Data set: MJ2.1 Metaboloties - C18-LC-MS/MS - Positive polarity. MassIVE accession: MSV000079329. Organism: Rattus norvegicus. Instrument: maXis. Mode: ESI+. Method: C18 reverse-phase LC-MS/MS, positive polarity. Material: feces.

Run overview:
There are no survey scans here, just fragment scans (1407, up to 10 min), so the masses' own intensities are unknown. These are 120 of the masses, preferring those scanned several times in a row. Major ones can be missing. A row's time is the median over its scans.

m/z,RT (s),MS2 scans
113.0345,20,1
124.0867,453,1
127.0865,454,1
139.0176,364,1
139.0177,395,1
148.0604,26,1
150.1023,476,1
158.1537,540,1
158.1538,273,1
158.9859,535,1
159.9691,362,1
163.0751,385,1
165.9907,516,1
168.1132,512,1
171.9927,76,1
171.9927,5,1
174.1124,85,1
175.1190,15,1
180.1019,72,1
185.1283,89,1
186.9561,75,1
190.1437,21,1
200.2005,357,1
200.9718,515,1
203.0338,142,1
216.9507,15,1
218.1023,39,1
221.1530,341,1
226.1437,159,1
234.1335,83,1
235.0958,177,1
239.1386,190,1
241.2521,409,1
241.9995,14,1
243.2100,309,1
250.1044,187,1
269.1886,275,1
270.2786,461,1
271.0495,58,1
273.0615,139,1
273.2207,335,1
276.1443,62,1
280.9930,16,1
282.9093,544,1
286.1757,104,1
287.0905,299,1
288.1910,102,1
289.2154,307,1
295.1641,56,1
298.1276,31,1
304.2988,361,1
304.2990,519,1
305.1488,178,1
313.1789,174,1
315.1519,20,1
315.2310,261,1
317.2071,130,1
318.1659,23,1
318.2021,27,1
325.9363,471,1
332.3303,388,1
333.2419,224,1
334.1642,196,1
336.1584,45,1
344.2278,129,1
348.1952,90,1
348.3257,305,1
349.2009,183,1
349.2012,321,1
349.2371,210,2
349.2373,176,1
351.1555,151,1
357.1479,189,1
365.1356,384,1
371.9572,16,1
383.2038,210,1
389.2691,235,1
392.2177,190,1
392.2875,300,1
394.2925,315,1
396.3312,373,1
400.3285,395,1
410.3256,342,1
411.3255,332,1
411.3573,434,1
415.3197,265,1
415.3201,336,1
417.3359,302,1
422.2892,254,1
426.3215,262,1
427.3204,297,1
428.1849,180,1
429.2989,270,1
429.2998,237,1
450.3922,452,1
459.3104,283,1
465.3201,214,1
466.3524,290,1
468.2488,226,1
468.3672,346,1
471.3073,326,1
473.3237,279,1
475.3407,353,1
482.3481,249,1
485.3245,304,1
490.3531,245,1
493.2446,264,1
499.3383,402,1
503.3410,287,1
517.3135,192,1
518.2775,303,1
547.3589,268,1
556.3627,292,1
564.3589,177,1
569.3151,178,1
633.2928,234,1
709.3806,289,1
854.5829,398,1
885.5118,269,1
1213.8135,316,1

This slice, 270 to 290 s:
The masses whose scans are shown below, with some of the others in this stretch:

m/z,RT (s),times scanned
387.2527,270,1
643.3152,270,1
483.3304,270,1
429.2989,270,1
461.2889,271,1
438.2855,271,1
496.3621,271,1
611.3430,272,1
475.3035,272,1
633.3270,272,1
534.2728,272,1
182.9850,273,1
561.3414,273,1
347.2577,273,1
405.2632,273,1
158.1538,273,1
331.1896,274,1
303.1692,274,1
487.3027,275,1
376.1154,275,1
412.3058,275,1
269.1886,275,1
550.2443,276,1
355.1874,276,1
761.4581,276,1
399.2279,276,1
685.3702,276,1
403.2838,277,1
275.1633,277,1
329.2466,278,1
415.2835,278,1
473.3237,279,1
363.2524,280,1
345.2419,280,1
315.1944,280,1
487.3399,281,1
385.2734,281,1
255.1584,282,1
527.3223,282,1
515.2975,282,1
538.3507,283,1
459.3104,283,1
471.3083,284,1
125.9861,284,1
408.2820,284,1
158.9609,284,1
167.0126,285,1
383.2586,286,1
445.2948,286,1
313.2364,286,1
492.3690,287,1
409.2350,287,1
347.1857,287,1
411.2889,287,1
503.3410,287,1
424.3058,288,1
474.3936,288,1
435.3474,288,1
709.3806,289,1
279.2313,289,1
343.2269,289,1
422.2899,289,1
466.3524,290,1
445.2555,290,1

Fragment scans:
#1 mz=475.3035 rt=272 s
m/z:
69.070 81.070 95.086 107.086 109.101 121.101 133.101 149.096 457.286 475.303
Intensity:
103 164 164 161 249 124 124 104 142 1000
Ion formula probably C28H43O6+. A better scan would help confirm this. Confidence 0.77.
Peak formulas, by exact mass: 475.303: C28H43O6+ precursor | 149.096: C10H13O+ | 133.101: C10H13+ | 121.101: C9H13+ | 109.101: C8H13+ | 107.086: C8H11+ | 95.086: C7H11+ | 81.070: C6H9+ | 69.070: C5H9+

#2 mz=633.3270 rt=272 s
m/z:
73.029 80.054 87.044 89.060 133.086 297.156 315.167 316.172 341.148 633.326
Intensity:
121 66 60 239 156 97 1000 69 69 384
Likely formula C33H46N4O7 ([M+Na]+, ion C33H46N4NaO7+). Confidence 0.78. Class: Tetrapyrroles and derivatives. Another ion of the same compound would help confirm this.
Peak formulas, by exact mass: 633.326: C33H46N4NaO7+ precursor | 341.148: C17H22N2NaO4+ | 87.044: C4H7O2+ | 73.029: C3H5O2+

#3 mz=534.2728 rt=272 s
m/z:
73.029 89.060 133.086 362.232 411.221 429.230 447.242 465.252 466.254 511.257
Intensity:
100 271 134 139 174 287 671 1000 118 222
By mass alone: 133.086 C6H13O3+, 89.060 C4H9O2+, 73.029 C3H5O2+. Candidate ion formulas, none certain: C25H44NO9S+, score 0.44.

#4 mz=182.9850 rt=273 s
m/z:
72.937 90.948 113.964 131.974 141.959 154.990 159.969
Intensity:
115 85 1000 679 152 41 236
Likely inorganic or metal-containing ion. Confidence 0.80.

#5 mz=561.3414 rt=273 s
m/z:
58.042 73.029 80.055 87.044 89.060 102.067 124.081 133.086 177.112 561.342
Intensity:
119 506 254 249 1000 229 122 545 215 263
Ion formula probably C32H49O8+. A better scan would help confirm this. Confidence 0.73.
Peak formulas, by exact mass: 561.342: C32H49O8+ precursor | 87.044: C4H7O2+ | 73.029: C3H5O2+

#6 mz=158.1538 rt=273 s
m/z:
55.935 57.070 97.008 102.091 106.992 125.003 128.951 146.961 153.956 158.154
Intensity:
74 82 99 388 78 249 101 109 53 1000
Likely formula C9H19NO ([M+H]+, ion C9H20NO+).

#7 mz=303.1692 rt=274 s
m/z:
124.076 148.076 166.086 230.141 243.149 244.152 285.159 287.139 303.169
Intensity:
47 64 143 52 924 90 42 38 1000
[M+H]+ of C17H22N2O3; a weak lead is CCC1=C(C)C(=O)NC1=Cc1[nH]c(C)c(CCC(=O)O)c1C or something close to it. Confidence 0.51. Class: Tetrapyrroles and derivatives.
Possible structures for C17H22N2O3 [M+H]+ (probability): CCC1=C(C)C(=O)NC1=Cc1[nH]c(C)c(CCC(=O)O)c1C: 0.20 | CCC1=C(CC)C(=Cc2[nH]cc(CCC(=O)O)c2C)NC1=O: 0.04 | CCC1=C(C)C(=O)NC1=Cc1cc(C)c(CCCC(=O)O)[nH]1: 0.03 | other: 0.73
Peak formulas, by exact mass: 303.169: C17H23N2O3+ precursor | 287.139: C16H19N2O3+ loss of CH4 | 285.159: C17H21N2O2+ loss of H2O | 243.149: C15H19N2O+ loss of C2H4O2 | 166.086: C9H12NO2+ | 148.076: C9H10NO+ | 124.076: C7H10NO+

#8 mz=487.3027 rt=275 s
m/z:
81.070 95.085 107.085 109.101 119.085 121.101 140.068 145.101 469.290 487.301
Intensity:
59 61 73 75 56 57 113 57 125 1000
Ion formula probably C27H44NaO6+. Confidence 0.66.
Possible structures for C27H44O6 [M+Na]+ (probability): Ecdysone, CC(C(O)CCC(C)(C)O)C1CCC2(O)C3=CC(=O)C4CC(O)C(O)CC4(C)C3CCC12C: 0.10 | Ponasterone A, CC(C)CCC(O)C(C)(O)C1CCC2(O)C3=CC(=O)C4CC(O)C(O)CC4(C)C3CCC12C: 0.03 | other: 0.87
Peak formulas, by exact mass: 487.301: C27H44NaO6+ precursor | 145.101: C11H13+ | 121.101: C9H13+ | 119.085: C9H11+ | 109.101: C8H13+ | 107.085: C8H11+ | 95.085: C7H11+ | 81.070: C6H9+

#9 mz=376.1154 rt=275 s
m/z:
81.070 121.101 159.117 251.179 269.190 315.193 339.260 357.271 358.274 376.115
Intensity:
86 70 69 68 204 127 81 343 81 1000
By mass alone: 159.117 C12H15+, 121.101 C9H13+, 81.070 C6H9+.

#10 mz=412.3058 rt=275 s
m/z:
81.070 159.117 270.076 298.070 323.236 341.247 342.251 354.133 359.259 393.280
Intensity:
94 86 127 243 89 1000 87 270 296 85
[M+NH4]+ of C23H38O5; best candidate, uncertain: Norcholic acid, CC(CC(=O)O)C1CCC2C3C(O)CC4CC(O)CCC4(C)C3CC(O)C12C. Confidence 0.51. Class: Steroids and steroid derivatives.
Possible structures for C23H38O5 [M+NH4]+ (probability): Norcholic acid, CC(CC(=O)O)C1CCC2C3C(O)CC4CC(O)CCC4(C)C3CC(O)C12C: 0.51 | CC(CCC(=O)O)C1CCC2C1C(O)CC1C2C(O)CC2CC(O)CCC21C: 0.08 | CC(CCC(=O)O)C1CCC2C3C(O)CC4CC(O)CCC4C3CC(O)C12C: 0.05 | Noravicholic acid, CC(CC(=O)O)C1C(O)CC2C3C(O)CC4CC(O)CCC4(C)C3CCC21C: 0.04 | CC(CCC(=O)O)C1C(O)CC2C1CCC1C2C(O)CC2CC(O)CCC21C: 0.04 | other: 0.28
Peak formulas, by exact mass: 359.259: C23H35O3+ loss of 2 H2O + NH3 | 341.247: C23H33O2+ | 323.236: C23H31O+ | 159.117: C12H15+ | 81.070: C6H9+

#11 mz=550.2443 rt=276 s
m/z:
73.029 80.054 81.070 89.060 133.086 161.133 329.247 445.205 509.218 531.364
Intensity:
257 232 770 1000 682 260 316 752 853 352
By mass alone: 161.133 C12H17+, 133.086 C6H13O3+, 89.060 C4H9O2+, 81.070 C6H9+, 73.029 C3H5O2+. Candidate ion formulas, none certain: C28H40NO8S+, score 0.09.

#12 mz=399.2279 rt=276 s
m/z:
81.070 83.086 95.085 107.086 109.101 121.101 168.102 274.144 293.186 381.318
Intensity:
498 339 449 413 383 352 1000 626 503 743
Likely formula C23H30N2O4 ([M+H]+, ion C23H31N2O4+). A better scan would help confirm this. Confidence 0.79.
Peak formulas, by exact mass: 293.186: C16H25N2O3+ | 274.144: C16H20NO3+ | 168.102: C9H14NO2+ | 121.101: C9H13+ | 109.101: C8H13+ | 107.086: C8H11+ | 95.085: C7H11+ | 83.086: C6H11+ | 81.070: C6H9+

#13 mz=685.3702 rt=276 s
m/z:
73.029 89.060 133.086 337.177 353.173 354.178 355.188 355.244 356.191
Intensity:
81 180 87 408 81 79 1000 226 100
By mass alone: 89.060 C4H9O2+, 73.029 C3H5O2+.

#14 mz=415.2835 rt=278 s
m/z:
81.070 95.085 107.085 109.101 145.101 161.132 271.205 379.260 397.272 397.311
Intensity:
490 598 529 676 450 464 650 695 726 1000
Composition C24H40NaO4+; not identified further. Confidence 1.00.
Peak formulas, by exact mass: 397.272: C24H38NaO3+ loss of H2O | 271.205: C19H27O+ | 161.132: C12H17+ | 145.101: C11H13+ | 109.101: C8H13+ | 107.085: C8H11+ | 95.085: C7H11+ | 81.070: C6H9+

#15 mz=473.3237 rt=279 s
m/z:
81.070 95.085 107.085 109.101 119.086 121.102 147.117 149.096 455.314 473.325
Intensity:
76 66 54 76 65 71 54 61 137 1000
Ion formula probably C29H45O5+. A better scan would help confirm this. Confidence 0.75.
Possible structures for C29H44O5 [M+H]+ (probability): Camphoratin B, C=C(CCC(C)C1CCC2C3=C(C(=O)CC21C)C1(C)CCC(O)C(C)C1CC3O)C(C)C(=O)O: 0.18 | other: 0.82
Peak formulas, by exact mass: 473.325: C29H45O5+ precursor | 455.314: C29H43O4+ loss of H2O | 149.096: C10H13O+ | 147.117: C11H15+ | 121.102: C9H13+ | 119.086: C9H11+ | 109.101: C8H13+ | 107.085: C8H11+ | 95.085: C7H11+ | 81.070: C6H9+

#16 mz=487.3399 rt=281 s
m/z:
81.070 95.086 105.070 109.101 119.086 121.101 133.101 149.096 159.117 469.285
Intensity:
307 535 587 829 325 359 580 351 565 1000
Ion formula probably C30H47O5+. Confidence 0.82.
Possible structures for C30H46O5 [M+H]+ (probability): 11-Anhydro-16-oxoalisol A, CC(CC(O)C(O)C(C)(C)O)C1=C2C=CC3C4(C)CCC(=O)C(C)(C)C4CCC3(C)C2(C)CC1=O: 0.06 | Cimigenol-3-one, CC1CC2OC3(OC2C(C)(C)O)C1C1(C)CCC24CC25CCC(=O)C(C)(C)C5CCC4C1(C)C3O: 0.05 | other: 0.89
Peak formulas, by exact mass: 159.117: C12H15+ | 149.096: C10H13O+ | 133.101: C10H13+ | 121.101: C9H13+ | 119.086: C9H11+ | 109.101: C8H13+ | 105.070: C8H9+ | 95.086: C7H11+ | 81.070: C6H9+

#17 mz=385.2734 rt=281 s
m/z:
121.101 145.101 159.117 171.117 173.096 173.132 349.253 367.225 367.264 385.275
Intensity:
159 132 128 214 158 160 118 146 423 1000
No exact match. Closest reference: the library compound, CC(CCC(=O)O)C1CCC2C3C(O)C(C)C4CC(O)CCC4(C)C3CC(O)C12C ([M+H-2H2O]+ 387.2894), shifted by -2.0157 (-H2). 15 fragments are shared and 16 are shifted. Ion formula C25H37O3+. Treat the relationship as a lead only.
Peak formulas, by exact mass: 385.275: C25H37O3+ precursor | 367.264: C25H35O2+ loss of H2O | 349.253: C25H33O+ loss of 2 H2O | 173.132: C13H17+ | 171.117: C13H15+ | 159.117: C12H15+ | 145.101: C11H13+ | 121.101: C9H13+

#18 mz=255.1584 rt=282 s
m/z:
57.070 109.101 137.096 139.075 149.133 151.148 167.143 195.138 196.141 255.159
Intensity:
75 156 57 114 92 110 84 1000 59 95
Composition C14H23O4+; not identified further. Confidence 0.99.
Peak formulas, by exact mass: 255.159: C14H23O4+ precursor | 195.138: C12H19O2+ loss of C2H4O2 | 167.143: C11H19O+ loss of C3H4O3 | 151.148: C11H19+ | 149.133: C11H17+ | 139.075: C8H11O2+ | 137.096: C9H13O+ | 109.101: C8H13+ | 57.070: C4H9+

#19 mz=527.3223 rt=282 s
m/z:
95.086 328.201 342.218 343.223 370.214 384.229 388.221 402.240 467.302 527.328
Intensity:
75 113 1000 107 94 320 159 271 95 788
By mass alone: 95.086 C7H11+.

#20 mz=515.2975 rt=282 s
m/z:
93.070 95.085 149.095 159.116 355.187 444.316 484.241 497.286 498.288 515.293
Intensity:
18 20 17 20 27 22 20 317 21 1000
Neutral losses: H2O to 497.286. By mass alone: 159.116 C12H15+, 95.085 C7H11+, 93.070 C7H9+. Candidate ion formulas, none certain: C25H43N2O9+, score 0.11.

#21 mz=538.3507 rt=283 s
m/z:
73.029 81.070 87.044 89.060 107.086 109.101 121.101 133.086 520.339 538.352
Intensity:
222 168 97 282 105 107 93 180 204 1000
Neutral losses: H2O to 520.339. Candidate ion formulas, none certain: C26H53NO8P+, score 0.85. The first would be C26H52NO8P as [M+H]+. If C26H53NO8P+: assigned ions: 520.339 C26H51NO7P+, 133.086 C6H13O3+, 121.101 C9H13+, 109.101 C8H13+, 107.086 C8H11+, 89.060 C4H9O2+, 87.044 C4H7O2+, 81.070 C6H9+, 73.029 C3H5O2+.

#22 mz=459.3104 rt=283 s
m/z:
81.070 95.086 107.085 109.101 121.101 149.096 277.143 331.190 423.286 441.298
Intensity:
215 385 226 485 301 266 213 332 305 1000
Composition C28H43O5+; not identified further. Confidence 0.92.
Peak formulas, by exact mass: 441.298: C28H41O4+ loss of H2O | 331.190: C20H27O4+ | 277.143: C16H21O4+ | 149.096: C10H13O+ | 121.101: C9H13+ | 109.101: C8H13+ | 107.085: C8H11+ | 95.086: C7H11+ | 81.070: C6H9+

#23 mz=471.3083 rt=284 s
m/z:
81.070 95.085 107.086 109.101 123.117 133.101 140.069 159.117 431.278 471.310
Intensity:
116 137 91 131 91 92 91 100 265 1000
Ion formula probably C27H44NaO5+. Confidence 0.50.
Possible structures for C27H44O5 [M+Na]+ (probability): C=CCC1C(O)C2C(CC(O)C3(C)C(C(C)CCC(=O)O)CCC23)C2(C)CCC(O)CC12: 0.10 | C=CCOC(=O)CCC(C)C1CCC2C3C(O)CC4CC(O)CCC4(C)C3CC(O)C12C: 0.03 | other: 0.87
Peak formulas, by exact mass: 471.310: C27H44NaO5+ precursor | 159.117: C12H15+ | 133.101: C10H13+ | 123.117: C9H15+ | 109.101: C8H13+ | 107.086: C8H11+ | 95.085: C7H11+ | 81.070: C6H9+

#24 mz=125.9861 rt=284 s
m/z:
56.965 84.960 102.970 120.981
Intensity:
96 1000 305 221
Reads as calcium adduct ion (CaC3H4NO2+). Confidence 0.65.

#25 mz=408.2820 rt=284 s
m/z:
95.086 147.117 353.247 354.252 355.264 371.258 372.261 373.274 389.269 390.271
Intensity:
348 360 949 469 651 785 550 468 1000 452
Ion formula probably C24H39O5+. The selected precursor is its M+1 isotope peak. Confidence 0.84.

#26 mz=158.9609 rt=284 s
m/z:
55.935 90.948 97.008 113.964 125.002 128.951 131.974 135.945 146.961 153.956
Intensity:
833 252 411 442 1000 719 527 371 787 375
Likely inorganic or metal-containing ion. Confidence 0.80.

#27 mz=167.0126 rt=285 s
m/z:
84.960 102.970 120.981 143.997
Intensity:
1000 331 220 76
Likely inorganic or metal-containing ion. Confidence 0.80.

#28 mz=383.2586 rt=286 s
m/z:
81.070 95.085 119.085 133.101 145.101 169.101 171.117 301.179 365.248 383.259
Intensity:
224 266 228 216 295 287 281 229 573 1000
Composition C25H35O3+; not identified further. Confidence 0.97.
Peak formulas, by exact mass: 383.259: C25H35O3+ precursor | 365.248: C25H33O2+ loss of H2O | 301.179: C19H25O3+ loss of C6H10 | 171.117: C13H15+ | 169.101: C13H13+ | 145.101: C11H13+ | 133.101: C10H13+ | 119.085: C9H11+ | 95.085: C7H11+ | 81.070: C6H9+

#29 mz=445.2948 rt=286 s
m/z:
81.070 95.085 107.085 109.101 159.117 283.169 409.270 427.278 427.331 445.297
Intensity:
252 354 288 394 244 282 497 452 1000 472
Composition C27H41O5+; not identified further. Confidence 0.96.
Peak formulas, by exact mass: 445.297: C27H41O5+ precursor | 283.169: C19H23O2+ | 159.117: C12H15+ | 109.101: C8H13+ | 107.085: C8H11+ | 95.085: C7H11+ | 81.070: C6H9+

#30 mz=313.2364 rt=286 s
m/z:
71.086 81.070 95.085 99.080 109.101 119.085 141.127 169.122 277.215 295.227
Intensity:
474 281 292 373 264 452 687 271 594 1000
Level 3: related to FA 18:2;O, with +O (+15.9949 Da). 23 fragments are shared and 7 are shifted. Formula C18H32O4, [M+H]+. Treat the relationship as a lead only.
Peak formulas, by exact mass: 295.227: C18H31O3+ loss of H2O | 277.215: C18H29O2+ loss of 2 H2O | 169.122: C10H17O2+ | 119.085: C9H11+ | 109.101: C8H13+ | 99.080: C6H11O+ | 95.085: C7H11+ | 81.070: C6H9+ | 71.086: C5H11+

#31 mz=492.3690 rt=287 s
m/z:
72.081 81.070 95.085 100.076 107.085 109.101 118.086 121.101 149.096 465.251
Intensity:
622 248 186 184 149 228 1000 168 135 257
Level 3: related to the [M+H]+ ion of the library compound, CC(O)C(NC1CCC2(C)C(C1)CC(O)C1C2CCC2(C)C(C(C)CCC(=O)O)CCC12)C(=O)O, with +CH2 -O (-1.9793 Da). 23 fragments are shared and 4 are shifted. Formula C29H49NO5, [M+H]+. The formula is firmer than the structure.
Peak formulas, by exact mass: 121.101: C9H13+ | 118.086: C5H12NO2+ | 109.101: C8H13+ | 107.085: C8H11+ | 100.076: C5H10NO+ | 95.085: C7H11+ | 81.070: C6H9+ | 72.081: C4H10N+

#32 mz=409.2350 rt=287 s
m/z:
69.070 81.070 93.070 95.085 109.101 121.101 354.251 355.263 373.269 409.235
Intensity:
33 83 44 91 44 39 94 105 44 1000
Ion formula probably C24H34NaO4+. Confidence 0.60.
Peak formulas, by exact mass: 409.235: C24H34NaO4+ precursor | 121.101: C9H13+ | 109.101: C8H13+ | 95.085: C7H11+ | 93.070: C7H9+ | 81.070: C6H9+ | 69.070: C5H9+

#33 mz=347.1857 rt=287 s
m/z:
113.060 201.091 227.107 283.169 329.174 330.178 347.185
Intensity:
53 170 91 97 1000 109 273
Composition C20H27O5+; not identified further. Confidence 1.00. Class: Prenol lipids.
Peak formulas, by exact mass: 347.185: C20H27O5+ precursor | 329.174: C20H25O4+ loss of H2O | 283.169: C19H23O2+ loss of CH2O2 + H2O | 227.107: C15H15O2+ | 201.091: C13H13O2+ | 113.060: C6H9O2+

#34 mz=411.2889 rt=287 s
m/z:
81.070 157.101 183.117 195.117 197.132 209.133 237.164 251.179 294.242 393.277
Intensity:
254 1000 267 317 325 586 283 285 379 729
Composition C27H39O3+; not identified further. Confidence 0.96. Class: Steroids and steroid derivatives.
Peak formulas, by exact mass: 393.277: C27H37O2+ loss of H2O | 251.179: C19H23+ | 237.164: C18H21+ | 209.133: C16H17+ | 197.132: C15H17+ | 195.117: C15H15+ | 183.117: C14H15+ | 157.101: C12H13+ | 81.070: C6H9+

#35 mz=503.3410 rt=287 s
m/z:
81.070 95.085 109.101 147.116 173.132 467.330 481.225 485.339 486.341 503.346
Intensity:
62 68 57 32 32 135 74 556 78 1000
By mass alone: 173.132 C13H17+, 147.116 C11H15+, 109.101 C8H13+, 95.085 C7H11+, 81.070 C6H9+.

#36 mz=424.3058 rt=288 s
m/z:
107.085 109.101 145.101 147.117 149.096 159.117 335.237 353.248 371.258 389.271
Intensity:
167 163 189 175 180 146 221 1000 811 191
Likely CC(CCC(=O)O)C1CCC2C3C(=O)C(O)C4CC(O)CCC4(C)C3CCC12C or a close isomer (C24H38O5, [M+NH4]+). Confidence 0.72. Class: Steroids and steroid derivatives.
Possible structures for C24H38O5 [M+NH4]+ (probability): CC(CCC(=O)O)C1CCC2C3C(=O)C(O)C4CC(O)CCC4(C)C3CCC12C: 0.14 | other: 0.86
Peak formulas, by exact mass: 371.258: C24H35O3+ loss of 2 H2O + NH3 | 353.248: C24H33O2+ | 335.237: C24H31O+ | 159.117: C12H15+ | 149.096: C10H13O+ | 147.117: C11H15+ | 145.101: C11H13+ | 109.101: C8H13+ | 107.085: C8H11+

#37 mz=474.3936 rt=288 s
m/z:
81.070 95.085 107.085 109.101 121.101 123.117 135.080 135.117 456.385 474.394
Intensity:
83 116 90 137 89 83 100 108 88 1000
Composition C30H52NO3+; not identified further. Confidence 1.00.
Peak formulas, by exact mass: 474.394: C30H52NO3+ precursor | 456.385: C30H50NO2+ loss of H2O | 135.117: C10H15+ | 135.080: C9H11O+ | 123.117: C9H15+ | 121.101: C9H13+ | 109.101: C8H13+ | 107.085: C8H11+ | 95.085: C7H11+ | 81.070: C6H9+

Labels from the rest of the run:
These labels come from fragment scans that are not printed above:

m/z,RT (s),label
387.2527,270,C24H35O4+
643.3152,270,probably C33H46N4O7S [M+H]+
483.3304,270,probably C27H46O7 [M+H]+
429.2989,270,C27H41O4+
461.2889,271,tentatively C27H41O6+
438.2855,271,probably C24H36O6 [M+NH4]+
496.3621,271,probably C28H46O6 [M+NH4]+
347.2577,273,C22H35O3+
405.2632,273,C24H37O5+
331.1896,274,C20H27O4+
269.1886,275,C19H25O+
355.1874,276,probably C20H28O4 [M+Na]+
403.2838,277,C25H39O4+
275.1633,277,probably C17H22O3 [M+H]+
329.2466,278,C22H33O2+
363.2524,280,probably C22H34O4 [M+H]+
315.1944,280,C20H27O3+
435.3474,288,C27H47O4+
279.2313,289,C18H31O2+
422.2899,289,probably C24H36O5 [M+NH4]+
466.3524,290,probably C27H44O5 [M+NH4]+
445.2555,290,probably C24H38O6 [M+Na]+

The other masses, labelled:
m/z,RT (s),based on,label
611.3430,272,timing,probably [M+H]+ of the molecule that gives 633.3270 (C33H46N4O7)
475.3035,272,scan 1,tentatively C28H43O6+
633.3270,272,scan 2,probably C33H46N4O7 [M+Na]+
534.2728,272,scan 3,unknown
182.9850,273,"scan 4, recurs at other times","probably an inorganic or metal-containing ion (perhaps background, or a peak's tail)"
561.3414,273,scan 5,tentatively C32H49O8+
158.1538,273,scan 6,probably C9H19NO [M+H]+
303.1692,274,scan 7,"tentatively CCC1=C(C)C(=O)NC1=Cc1[nH]c(C)c(CCC(=O)O)c1C or an isomer, C17H22N2O3 [M+H]+"
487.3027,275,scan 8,tentatively C27H44NaO6+
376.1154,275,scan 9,unknown
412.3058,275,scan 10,"tentatively Norcholic acid, C23H38O5 [M+NH4]+"
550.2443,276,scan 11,unknown
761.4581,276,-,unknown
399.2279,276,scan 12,probably C23H30N2O4 [M+H]+
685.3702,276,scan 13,unknown
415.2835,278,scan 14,C24H40NaO4+
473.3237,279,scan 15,tentatively C29H45O5+
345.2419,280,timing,probably [M+H-H2O]+ of the molecule that gives 363.2524 (C22H34O4)
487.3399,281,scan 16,tentatively C30H47O5+
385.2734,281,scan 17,C25H37O3+
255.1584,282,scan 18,C14H23O4+
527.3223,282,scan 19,unknown
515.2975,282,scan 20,unknown
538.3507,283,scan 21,unknown
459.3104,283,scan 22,C28H43O5+
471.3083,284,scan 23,tentatively C27H44NaO5+
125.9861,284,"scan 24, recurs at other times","probably a calcium adduct ion (perhaps background, or a peak's tail)"
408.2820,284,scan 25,perhaps an isotope peak of C24H39O5+
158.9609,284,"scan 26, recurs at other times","probably an inorganic or metal-containing ion (perhaps background, or a peak's tail)"
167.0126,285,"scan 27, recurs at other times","probably an inorganic or metal-containing ion (perhaps background, or a peak's tail)"
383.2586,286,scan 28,C25H35O3+
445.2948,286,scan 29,C27H41O5+
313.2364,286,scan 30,probably C18H32O4 [M+H]+
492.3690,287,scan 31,probably C29H49NO5 [M+H]+
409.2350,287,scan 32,tentatively C24H34NaO4+
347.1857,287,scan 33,C20H27O5+
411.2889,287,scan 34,C27H39O3+
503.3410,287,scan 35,unknown
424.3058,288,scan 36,"likely CC(CCC(=O)O)C1CCC2C3C(=O)C(O)C4CC(O)CCC4(C)C3CCC12C or an isomer, C24H38O5 [M+NH4]+"
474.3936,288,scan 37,C30H52NO3+
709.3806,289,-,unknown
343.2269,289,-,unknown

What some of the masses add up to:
- At 272 s, 2 masses probably come from one molecule, C33H46N4O7: 633.3270 [M+Na]+ and 611.3430 [M+H]+.
- At 280 s, 2 masses probably come from one molecule, C22H34O4: 363.2524 [M+H]+ and 345.2419 [M+H-H2O]+.